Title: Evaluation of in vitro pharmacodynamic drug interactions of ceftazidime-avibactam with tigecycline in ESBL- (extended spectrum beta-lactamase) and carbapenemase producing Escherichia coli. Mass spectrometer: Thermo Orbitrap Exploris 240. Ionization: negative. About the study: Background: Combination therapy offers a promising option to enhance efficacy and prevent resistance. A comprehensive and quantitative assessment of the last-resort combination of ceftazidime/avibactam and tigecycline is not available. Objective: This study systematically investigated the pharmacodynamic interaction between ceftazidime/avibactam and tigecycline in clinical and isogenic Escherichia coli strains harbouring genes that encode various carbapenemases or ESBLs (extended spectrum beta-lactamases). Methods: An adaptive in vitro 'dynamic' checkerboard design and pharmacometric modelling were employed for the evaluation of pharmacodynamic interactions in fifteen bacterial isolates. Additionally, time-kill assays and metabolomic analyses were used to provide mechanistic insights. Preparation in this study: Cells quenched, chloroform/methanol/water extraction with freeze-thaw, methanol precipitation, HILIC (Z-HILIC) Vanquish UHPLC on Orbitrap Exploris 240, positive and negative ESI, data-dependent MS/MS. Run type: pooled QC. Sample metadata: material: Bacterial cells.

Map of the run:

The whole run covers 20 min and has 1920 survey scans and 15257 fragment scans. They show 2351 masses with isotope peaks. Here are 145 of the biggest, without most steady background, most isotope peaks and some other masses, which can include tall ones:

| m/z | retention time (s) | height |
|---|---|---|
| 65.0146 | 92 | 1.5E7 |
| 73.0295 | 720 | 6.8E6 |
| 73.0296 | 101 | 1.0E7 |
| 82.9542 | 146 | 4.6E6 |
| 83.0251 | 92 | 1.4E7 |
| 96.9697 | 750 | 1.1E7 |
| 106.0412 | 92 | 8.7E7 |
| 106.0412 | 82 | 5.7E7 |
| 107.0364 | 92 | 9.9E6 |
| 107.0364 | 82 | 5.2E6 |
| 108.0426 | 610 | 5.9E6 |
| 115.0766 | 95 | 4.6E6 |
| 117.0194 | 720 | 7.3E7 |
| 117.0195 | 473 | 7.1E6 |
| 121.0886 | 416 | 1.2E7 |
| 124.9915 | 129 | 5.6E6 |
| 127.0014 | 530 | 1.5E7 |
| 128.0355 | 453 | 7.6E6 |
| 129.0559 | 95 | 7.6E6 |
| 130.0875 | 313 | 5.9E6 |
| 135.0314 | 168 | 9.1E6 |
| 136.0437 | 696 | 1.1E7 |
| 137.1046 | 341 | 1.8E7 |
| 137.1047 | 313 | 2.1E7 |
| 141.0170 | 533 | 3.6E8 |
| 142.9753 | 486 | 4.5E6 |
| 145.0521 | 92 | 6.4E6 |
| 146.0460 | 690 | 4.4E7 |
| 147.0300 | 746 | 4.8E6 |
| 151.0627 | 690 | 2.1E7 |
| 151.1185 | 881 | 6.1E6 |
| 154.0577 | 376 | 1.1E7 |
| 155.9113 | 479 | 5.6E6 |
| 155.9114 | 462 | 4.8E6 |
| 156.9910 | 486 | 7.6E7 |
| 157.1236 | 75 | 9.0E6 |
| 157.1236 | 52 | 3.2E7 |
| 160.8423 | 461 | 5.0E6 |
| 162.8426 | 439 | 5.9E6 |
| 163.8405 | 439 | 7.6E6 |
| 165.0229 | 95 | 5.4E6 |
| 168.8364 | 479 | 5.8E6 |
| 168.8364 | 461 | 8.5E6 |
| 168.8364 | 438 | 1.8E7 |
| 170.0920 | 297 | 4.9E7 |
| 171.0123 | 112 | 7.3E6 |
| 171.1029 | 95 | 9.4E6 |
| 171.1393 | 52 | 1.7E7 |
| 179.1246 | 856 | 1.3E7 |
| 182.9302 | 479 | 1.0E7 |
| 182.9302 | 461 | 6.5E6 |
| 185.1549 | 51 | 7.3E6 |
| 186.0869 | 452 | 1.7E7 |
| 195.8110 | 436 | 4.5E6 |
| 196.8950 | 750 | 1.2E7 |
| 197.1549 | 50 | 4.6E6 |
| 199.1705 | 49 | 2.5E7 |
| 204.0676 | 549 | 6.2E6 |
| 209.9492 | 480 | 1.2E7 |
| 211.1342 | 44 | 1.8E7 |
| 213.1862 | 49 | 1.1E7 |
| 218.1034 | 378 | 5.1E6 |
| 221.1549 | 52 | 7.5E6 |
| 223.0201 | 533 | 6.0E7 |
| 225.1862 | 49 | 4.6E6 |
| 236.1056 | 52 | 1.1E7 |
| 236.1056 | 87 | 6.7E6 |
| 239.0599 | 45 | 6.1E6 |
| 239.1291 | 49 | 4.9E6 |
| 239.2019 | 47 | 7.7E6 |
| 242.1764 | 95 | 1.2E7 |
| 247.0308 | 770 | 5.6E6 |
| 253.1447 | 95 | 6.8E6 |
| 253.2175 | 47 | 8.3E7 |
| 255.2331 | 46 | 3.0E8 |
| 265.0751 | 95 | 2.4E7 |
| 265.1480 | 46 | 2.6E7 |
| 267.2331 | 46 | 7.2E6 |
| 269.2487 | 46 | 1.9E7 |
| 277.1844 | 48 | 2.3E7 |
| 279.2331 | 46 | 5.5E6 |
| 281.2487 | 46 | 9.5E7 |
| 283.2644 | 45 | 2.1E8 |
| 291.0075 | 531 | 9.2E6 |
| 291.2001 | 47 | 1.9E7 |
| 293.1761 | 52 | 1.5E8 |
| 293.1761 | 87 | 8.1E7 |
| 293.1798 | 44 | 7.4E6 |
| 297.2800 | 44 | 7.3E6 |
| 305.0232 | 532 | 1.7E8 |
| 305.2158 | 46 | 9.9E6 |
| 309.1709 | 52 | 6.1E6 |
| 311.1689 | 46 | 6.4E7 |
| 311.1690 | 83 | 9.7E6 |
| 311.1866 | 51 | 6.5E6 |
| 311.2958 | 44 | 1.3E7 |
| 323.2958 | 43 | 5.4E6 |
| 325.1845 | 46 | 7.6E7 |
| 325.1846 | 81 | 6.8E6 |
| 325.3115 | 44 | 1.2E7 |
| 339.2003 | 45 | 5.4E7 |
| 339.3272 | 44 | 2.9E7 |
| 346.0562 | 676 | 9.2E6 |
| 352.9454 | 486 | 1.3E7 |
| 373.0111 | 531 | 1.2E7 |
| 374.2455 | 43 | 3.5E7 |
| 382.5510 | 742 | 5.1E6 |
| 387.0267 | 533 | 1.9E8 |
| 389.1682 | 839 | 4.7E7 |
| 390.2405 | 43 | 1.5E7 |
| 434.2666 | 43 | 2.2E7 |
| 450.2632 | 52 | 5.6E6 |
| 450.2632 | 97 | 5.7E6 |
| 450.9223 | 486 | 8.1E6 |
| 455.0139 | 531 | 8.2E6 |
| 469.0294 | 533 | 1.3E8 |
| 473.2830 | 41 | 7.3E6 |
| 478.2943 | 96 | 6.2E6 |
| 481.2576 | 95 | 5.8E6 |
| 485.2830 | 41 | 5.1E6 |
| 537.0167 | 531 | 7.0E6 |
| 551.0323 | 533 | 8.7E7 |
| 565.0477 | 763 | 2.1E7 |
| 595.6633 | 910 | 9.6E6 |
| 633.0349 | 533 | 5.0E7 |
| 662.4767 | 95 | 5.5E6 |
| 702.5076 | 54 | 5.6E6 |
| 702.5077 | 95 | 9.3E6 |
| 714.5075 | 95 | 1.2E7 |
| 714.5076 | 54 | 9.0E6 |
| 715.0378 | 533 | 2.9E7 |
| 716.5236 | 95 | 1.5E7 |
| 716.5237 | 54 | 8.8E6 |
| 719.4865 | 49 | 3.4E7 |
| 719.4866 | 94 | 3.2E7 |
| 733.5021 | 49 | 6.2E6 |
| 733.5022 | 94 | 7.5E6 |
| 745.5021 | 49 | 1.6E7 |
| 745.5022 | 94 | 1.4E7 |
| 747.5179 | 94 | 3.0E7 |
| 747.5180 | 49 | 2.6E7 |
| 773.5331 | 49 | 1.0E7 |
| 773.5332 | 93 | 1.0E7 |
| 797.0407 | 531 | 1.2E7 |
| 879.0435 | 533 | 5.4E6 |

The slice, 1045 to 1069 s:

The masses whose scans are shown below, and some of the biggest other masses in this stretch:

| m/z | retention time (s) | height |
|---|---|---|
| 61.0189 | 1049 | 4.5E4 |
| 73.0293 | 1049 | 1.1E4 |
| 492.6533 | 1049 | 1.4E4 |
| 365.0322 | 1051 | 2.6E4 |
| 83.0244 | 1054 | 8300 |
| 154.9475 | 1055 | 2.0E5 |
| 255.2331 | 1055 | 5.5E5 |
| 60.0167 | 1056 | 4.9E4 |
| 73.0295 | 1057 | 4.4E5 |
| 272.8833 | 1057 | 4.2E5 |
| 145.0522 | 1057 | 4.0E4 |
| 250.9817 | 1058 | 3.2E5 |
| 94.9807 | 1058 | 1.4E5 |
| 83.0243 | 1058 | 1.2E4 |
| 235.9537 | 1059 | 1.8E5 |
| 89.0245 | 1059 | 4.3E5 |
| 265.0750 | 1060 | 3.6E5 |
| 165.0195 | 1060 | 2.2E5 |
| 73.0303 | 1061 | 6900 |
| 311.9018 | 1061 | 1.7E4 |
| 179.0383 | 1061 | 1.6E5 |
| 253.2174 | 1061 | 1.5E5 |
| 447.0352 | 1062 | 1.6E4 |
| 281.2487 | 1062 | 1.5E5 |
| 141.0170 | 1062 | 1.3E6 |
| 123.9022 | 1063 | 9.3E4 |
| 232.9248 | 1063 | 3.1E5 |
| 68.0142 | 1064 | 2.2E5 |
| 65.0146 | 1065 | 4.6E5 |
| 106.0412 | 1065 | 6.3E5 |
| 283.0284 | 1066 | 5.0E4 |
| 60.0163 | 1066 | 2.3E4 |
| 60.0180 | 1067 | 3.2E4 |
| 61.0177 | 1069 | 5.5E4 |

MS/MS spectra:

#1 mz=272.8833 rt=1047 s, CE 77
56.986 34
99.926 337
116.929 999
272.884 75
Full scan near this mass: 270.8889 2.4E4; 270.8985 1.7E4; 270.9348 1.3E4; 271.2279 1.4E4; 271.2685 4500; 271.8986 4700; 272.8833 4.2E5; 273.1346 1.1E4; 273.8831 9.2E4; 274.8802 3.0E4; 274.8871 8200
Likely inorganic or metal-containing ion. A better scan would help confirm this. Estimated probability 0.78.

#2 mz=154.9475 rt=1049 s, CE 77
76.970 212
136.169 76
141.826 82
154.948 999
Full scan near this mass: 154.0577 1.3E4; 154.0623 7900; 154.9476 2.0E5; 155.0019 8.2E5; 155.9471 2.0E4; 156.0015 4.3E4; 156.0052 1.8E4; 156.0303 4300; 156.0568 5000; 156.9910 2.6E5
The ion is C2H3O4S2-. A better scan would help confirm this. Estimated probability 0.90. The spectrum may be mixed.
Peak assignments: 76.970 CHO2S-; 154.948 C2H3O4S2- (precursor)

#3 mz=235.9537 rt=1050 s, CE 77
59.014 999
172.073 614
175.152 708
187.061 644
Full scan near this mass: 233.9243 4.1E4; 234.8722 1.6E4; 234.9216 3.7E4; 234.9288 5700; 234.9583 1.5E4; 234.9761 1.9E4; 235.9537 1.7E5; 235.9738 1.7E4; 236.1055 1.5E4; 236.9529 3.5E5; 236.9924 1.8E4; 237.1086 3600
Likely inorganic or metal-containing ion. A better scan would help confirm this. Estimated probability 0.78.

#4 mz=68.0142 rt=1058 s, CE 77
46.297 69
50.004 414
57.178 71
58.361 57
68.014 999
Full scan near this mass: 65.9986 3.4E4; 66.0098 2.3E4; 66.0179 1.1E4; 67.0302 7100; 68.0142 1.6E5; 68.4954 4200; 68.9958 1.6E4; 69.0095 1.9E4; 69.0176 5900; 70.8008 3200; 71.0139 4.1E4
C3H2NO-; most likely C3H3NO as [M-H]-. No structure assigned. A better scan would help confirm this. Estimated probability 0.85.
Peak assignments: 50.004 C3N-; 68.014 C3H2NO- (precursor)

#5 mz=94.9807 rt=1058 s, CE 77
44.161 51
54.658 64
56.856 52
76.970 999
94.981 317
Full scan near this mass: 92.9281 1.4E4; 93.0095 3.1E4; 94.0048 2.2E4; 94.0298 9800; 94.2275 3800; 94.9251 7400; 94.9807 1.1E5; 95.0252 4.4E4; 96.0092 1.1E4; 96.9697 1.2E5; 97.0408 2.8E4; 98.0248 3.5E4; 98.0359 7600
The ion is CH3O3S-. A better scan would help confirm this. Estimated probability 0.91.
Ranked candidates for CH4O3S [M-H]-: 23% Methanesulfonic acid, CS(=O)(=O)O; 3% C=S(=O)(O)O; 74% none of these
Peak assignments: 76.970 CHO2S-; 94.981 CH3O3S- (precursor)

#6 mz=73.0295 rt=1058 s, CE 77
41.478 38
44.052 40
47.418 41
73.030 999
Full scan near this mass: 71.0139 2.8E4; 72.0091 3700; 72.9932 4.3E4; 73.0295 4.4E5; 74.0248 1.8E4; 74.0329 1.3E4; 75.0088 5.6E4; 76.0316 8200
The ion is C3H5O2-. A better scan would help confirm this.

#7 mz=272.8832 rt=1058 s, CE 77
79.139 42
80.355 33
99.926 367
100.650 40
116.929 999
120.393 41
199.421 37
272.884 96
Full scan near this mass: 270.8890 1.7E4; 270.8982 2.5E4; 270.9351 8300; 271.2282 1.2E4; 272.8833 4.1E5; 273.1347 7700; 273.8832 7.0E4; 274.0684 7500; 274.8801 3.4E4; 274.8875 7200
Likely inorganic or metal-containing ion. A better scan would help confirm this. Estimated probability 0.78.

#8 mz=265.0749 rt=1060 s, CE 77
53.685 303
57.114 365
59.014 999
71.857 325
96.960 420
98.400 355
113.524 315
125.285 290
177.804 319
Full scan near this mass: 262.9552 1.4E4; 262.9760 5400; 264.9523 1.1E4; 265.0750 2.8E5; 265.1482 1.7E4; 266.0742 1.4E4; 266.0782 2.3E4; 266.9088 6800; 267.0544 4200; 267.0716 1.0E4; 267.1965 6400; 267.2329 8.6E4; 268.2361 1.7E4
Best ion formula, uncertain: C10H17O6S-. Much of the strong signal is not assigned to this ion.

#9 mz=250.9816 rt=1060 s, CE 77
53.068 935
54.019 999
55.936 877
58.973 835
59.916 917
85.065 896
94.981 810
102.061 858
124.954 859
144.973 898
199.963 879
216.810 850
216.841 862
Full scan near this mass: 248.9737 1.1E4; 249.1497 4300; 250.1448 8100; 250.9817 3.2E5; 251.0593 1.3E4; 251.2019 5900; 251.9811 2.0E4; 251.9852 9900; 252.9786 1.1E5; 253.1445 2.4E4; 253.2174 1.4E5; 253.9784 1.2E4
Likely inorganic or metal-containing ion. Estimated probability 0.65.

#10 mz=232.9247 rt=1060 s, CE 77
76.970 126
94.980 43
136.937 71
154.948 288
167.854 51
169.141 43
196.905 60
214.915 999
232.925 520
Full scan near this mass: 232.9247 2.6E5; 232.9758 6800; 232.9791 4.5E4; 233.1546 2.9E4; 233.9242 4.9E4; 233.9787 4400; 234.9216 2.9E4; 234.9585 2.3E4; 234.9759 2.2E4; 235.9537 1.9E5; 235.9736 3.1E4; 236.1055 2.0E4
Likely inorganic or metal-containing ion. Estimated probability 0.80.

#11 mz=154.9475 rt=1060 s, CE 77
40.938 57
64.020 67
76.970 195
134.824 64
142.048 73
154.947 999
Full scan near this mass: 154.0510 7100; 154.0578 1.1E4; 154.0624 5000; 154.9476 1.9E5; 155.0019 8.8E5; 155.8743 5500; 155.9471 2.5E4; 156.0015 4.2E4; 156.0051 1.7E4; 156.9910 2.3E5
Likely inorganic or metal-containing ion. Estimated probability 0.65. The spectrum may be mixed.

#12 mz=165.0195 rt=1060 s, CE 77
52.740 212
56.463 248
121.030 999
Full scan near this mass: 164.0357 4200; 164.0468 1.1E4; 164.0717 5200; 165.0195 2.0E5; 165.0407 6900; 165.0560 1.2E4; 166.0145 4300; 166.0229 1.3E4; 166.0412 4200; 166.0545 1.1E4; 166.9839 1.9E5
C8H5O4-; most likely C8H6O4 as [M-H]-. No structure assigned. A better scan would help confirm this. Estimated probability 0.90.
Peak assignments: 121.030 C7H5O2-

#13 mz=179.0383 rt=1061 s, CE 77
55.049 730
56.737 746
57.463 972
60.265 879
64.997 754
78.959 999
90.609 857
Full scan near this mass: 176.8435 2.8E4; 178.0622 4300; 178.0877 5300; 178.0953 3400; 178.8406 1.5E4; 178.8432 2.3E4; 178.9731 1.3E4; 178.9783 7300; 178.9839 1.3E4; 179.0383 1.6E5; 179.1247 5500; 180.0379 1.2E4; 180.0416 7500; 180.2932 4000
Best ion formula, uncertain: C6H11O4S-. A better scan would help confirm this. Much of the strong signal is not assigned to this ion.

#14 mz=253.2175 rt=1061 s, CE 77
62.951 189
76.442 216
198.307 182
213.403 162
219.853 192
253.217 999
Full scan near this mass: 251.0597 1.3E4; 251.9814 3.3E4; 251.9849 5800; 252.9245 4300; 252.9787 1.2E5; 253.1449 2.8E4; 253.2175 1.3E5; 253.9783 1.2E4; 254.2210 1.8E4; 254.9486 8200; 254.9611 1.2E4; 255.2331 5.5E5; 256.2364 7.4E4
The ion is C16H29O2-. A better scan would help confirm this. The spectrum may be mixed.

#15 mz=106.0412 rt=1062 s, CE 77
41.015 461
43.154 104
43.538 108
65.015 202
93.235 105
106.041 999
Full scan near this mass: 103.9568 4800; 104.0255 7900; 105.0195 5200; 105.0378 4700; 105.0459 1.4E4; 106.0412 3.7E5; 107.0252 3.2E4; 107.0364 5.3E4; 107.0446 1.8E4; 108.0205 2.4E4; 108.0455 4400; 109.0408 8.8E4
C5H4N3-; most likely C5H5N3 as [M-H]-. No structure assigned. Estimated probability 0.89.
Ranked candidates for C5H5N3 [M-H]-: 10% 5-ethynyl-1H-imidazol-2-amine, C#Cc1cnc(N)[nH]1; 4% CC(CC#N)=NC#N (in silico); 86% none of these
Peak assignments: 65.015 C3HN2-; 106.041 C5H4N3- (precursor)

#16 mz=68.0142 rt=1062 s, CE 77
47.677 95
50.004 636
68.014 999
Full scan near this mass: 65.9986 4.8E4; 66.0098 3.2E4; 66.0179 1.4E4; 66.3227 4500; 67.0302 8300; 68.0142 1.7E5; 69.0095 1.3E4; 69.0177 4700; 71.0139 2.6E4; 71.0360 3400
C3H2NO-; most likely C3H3NO as [M-H]-. No structure assigned. A better scan would help confirm this. Estimated probability 0.85.
Peak assignments: 50.004 C3N-; 68.014 C3H2NO- (precursor)

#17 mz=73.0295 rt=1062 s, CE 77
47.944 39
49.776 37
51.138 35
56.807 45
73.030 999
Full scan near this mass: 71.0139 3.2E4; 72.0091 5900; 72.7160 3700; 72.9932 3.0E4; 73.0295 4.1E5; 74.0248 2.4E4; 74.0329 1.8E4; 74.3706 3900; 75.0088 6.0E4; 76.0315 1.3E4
The ion is C3H5O2-. A better scan would help confirm this.

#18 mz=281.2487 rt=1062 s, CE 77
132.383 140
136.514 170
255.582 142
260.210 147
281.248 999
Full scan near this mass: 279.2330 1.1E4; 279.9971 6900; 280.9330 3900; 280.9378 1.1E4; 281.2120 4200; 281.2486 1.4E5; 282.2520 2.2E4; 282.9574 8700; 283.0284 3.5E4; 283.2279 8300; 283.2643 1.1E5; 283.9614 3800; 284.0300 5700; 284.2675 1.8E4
The ion is C18H33O2-. A better scan would help confirm this.

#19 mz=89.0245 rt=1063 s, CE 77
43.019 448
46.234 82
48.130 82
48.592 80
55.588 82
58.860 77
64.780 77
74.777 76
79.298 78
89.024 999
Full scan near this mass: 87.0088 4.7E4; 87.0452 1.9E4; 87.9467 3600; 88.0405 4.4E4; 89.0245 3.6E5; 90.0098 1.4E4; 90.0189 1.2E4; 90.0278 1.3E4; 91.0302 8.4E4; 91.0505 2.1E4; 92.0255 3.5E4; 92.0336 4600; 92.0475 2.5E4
The ion is C3H5O3-. A better scan would help confirm this.

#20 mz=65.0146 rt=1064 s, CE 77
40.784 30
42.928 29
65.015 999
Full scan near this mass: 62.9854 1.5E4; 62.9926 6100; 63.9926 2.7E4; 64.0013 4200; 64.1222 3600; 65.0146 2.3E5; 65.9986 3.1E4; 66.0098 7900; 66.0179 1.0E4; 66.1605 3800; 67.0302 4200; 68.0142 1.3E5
The ion is C3HN2-. A better scan would help confirm this.

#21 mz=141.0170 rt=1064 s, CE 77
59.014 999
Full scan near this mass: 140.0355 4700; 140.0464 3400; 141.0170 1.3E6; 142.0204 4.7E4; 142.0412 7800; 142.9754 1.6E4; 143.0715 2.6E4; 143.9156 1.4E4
Best ion formula, uncertain: C4H6NaO4-. This ion alone may not settle the call. Estimated probability 0.88.
Peak assignments: 59.014 C2H3O2-

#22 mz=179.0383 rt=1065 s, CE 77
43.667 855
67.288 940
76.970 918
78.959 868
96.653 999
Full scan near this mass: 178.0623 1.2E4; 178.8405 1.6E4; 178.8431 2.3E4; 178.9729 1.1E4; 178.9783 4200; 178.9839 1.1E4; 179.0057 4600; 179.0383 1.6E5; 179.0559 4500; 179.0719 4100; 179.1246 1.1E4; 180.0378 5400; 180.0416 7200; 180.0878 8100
Likely inorganic or metal-containing ion. A better scan would help confirm this. Estimated probability 0.78.

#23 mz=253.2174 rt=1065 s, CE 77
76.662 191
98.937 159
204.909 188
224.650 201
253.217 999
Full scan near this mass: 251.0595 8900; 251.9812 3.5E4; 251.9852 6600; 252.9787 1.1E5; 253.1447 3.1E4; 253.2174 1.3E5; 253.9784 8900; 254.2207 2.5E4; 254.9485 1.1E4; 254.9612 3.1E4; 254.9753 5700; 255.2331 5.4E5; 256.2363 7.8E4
The ion is C16H29O2-. A better scan would help confirm this. The spectrum may be mixed.

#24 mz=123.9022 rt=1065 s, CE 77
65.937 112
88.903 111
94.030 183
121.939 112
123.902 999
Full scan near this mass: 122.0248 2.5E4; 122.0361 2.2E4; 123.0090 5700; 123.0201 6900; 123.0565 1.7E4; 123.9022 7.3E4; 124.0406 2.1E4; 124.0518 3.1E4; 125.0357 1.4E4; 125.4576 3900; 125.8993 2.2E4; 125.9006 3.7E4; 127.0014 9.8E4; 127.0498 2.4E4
Likely inorganic or metal-containing ion. Estimated probability 0.65.

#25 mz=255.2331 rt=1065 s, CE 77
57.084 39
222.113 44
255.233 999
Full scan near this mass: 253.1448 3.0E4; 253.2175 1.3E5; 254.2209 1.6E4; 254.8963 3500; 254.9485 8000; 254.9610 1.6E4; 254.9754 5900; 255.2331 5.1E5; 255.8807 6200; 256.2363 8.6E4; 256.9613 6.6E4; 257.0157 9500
The ion is C16H31O2-. A better scan would help confirm this.

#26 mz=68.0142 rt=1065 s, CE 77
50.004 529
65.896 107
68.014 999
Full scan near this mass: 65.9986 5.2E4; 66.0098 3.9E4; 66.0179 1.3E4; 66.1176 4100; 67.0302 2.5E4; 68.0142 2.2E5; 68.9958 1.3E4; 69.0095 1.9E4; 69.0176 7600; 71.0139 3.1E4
C3H2NO-; most likely C3H3NO as [M-H]-. No structure assigned. A better scan would help confirm this. Estimated probability 0.86.
Peak assignments: 50.004 C3N-; 68.014 C3H2NO- (precursor)

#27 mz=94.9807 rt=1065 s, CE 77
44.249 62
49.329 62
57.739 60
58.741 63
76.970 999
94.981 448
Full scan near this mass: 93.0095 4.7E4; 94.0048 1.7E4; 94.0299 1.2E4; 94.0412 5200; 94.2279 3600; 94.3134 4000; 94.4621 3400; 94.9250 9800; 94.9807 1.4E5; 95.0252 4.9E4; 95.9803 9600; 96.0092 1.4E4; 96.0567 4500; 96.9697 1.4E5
CH3O3S-; most likely CH4O3S as [M-H]-. No structure assigned. A better scan would help confirm this. Estimated probability 0.74.
Ranked candidates for CH4O3S [M-H]-: 29% Methanesulfonic acid, CS(=O)(=O)O; 5% C=S(=O)(O)O; 66% none of these
Peak assignments: 76.970 CHO2S-; 94.981 CH3O3S- (precursor)

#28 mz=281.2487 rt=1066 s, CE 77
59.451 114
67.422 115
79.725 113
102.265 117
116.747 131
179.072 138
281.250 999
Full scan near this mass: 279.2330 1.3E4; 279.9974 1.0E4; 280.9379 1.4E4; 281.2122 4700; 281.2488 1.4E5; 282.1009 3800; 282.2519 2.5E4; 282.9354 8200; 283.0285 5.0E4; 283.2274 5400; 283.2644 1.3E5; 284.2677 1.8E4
The ion is C18H33O2-. A better scan would help confirm this.

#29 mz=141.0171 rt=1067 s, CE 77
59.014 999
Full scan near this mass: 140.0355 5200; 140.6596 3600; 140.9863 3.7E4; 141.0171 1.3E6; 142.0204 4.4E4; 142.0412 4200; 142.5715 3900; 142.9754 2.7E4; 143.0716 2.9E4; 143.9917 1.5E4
Best ion formula, uncertain: C4H6NaO4-. This ion alone may not settle the call. Estimated probability 0.85.
Peak assignments: 59.014 C2H3O2-

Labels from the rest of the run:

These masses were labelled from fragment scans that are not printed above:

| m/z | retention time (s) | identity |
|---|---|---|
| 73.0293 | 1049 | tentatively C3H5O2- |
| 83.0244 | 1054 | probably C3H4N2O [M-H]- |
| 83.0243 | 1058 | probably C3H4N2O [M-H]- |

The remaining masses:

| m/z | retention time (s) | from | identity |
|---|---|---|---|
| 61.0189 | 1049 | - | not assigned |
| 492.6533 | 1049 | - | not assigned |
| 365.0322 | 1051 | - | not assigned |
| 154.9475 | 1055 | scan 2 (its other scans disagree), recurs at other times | probably C2H3O4S2- (the spectrum may be mixed) (perhaps background, or a peak's tail) |
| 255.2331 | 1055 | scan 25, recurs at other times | probably C16H31O2- (perhaps background, or a peak's tail) |
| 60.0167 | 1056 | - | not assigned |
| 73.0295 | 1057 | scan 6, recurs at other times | probably C3H5O2- (perhaps background, or a peak's tail) |
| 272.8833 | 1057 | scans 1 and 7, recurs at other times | probably an inorganic or metal-containing ion (perhaps background, or a peak's tail) |
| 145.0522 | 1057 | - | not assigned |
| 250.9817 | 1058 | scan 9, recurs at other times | probably an inorganic or metal-containing ion (perhaps background, or a peak's tail) |
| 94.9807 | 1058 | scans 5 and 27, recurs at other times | probably CH4O3S [M-H]- (perhaps background, or a peak's tail) |
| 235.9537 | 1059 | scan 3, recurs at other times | probably an inorganic or metal-containing ion (perhaps background, or a peak's tail) |
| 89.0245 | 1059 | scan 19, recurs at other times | probably C3H5O3- (perhaps background, or a peak's tail) |
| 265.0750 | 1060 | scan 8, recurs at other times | tentatively C10H17O6S- (the spectrum may be mixed) (perhaps background, or a peak's tail) |
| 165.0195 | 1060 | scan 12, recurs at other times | probably C8H6O4 [M-H]- (perhaps background, or a peak's tail) |
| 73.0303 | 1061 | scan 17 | probably C3H5O2- |
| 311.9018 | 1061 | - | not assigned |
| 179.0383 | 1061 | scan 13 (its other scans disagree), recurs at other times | tentatively C6H11O4S- (the spectrum may be mixed) (perhaps background, or a peak's tail) |
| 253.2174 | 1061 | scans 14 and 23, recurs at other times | probably C16H29O2- (the spectrum may be mixed) (perhaps background, or a peak's tail) |
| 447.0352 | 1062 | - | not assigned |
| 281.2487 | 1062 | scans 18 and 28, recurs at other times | probably C18H33O2- (perhaps background, or a peak's tail) |
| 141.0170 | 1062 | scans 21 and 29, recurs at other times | tentatively C4H6NaO4- (perhaps background, or a peak's tail) |
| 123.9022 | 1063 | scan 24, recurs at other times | probably an inorganic or metal-containing ion (perhaps background, or a peak's tail) |
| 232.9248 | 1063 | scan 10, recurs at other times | probably an inorganic or metal-containing ion (perhaps background, or a peak's tail) |
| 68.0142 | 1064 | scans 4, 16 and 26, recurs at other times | probably C3H3NO [M-H]- (perhaps background, or a peak's tail) |
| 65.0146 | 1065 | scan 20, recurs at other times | probably C3HN2- (perhaps background, or a peak's tail) |
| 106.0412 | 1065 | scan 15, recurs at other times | probably C5H5N3 [M-H]- (perhaps background, or a peak's tail) |
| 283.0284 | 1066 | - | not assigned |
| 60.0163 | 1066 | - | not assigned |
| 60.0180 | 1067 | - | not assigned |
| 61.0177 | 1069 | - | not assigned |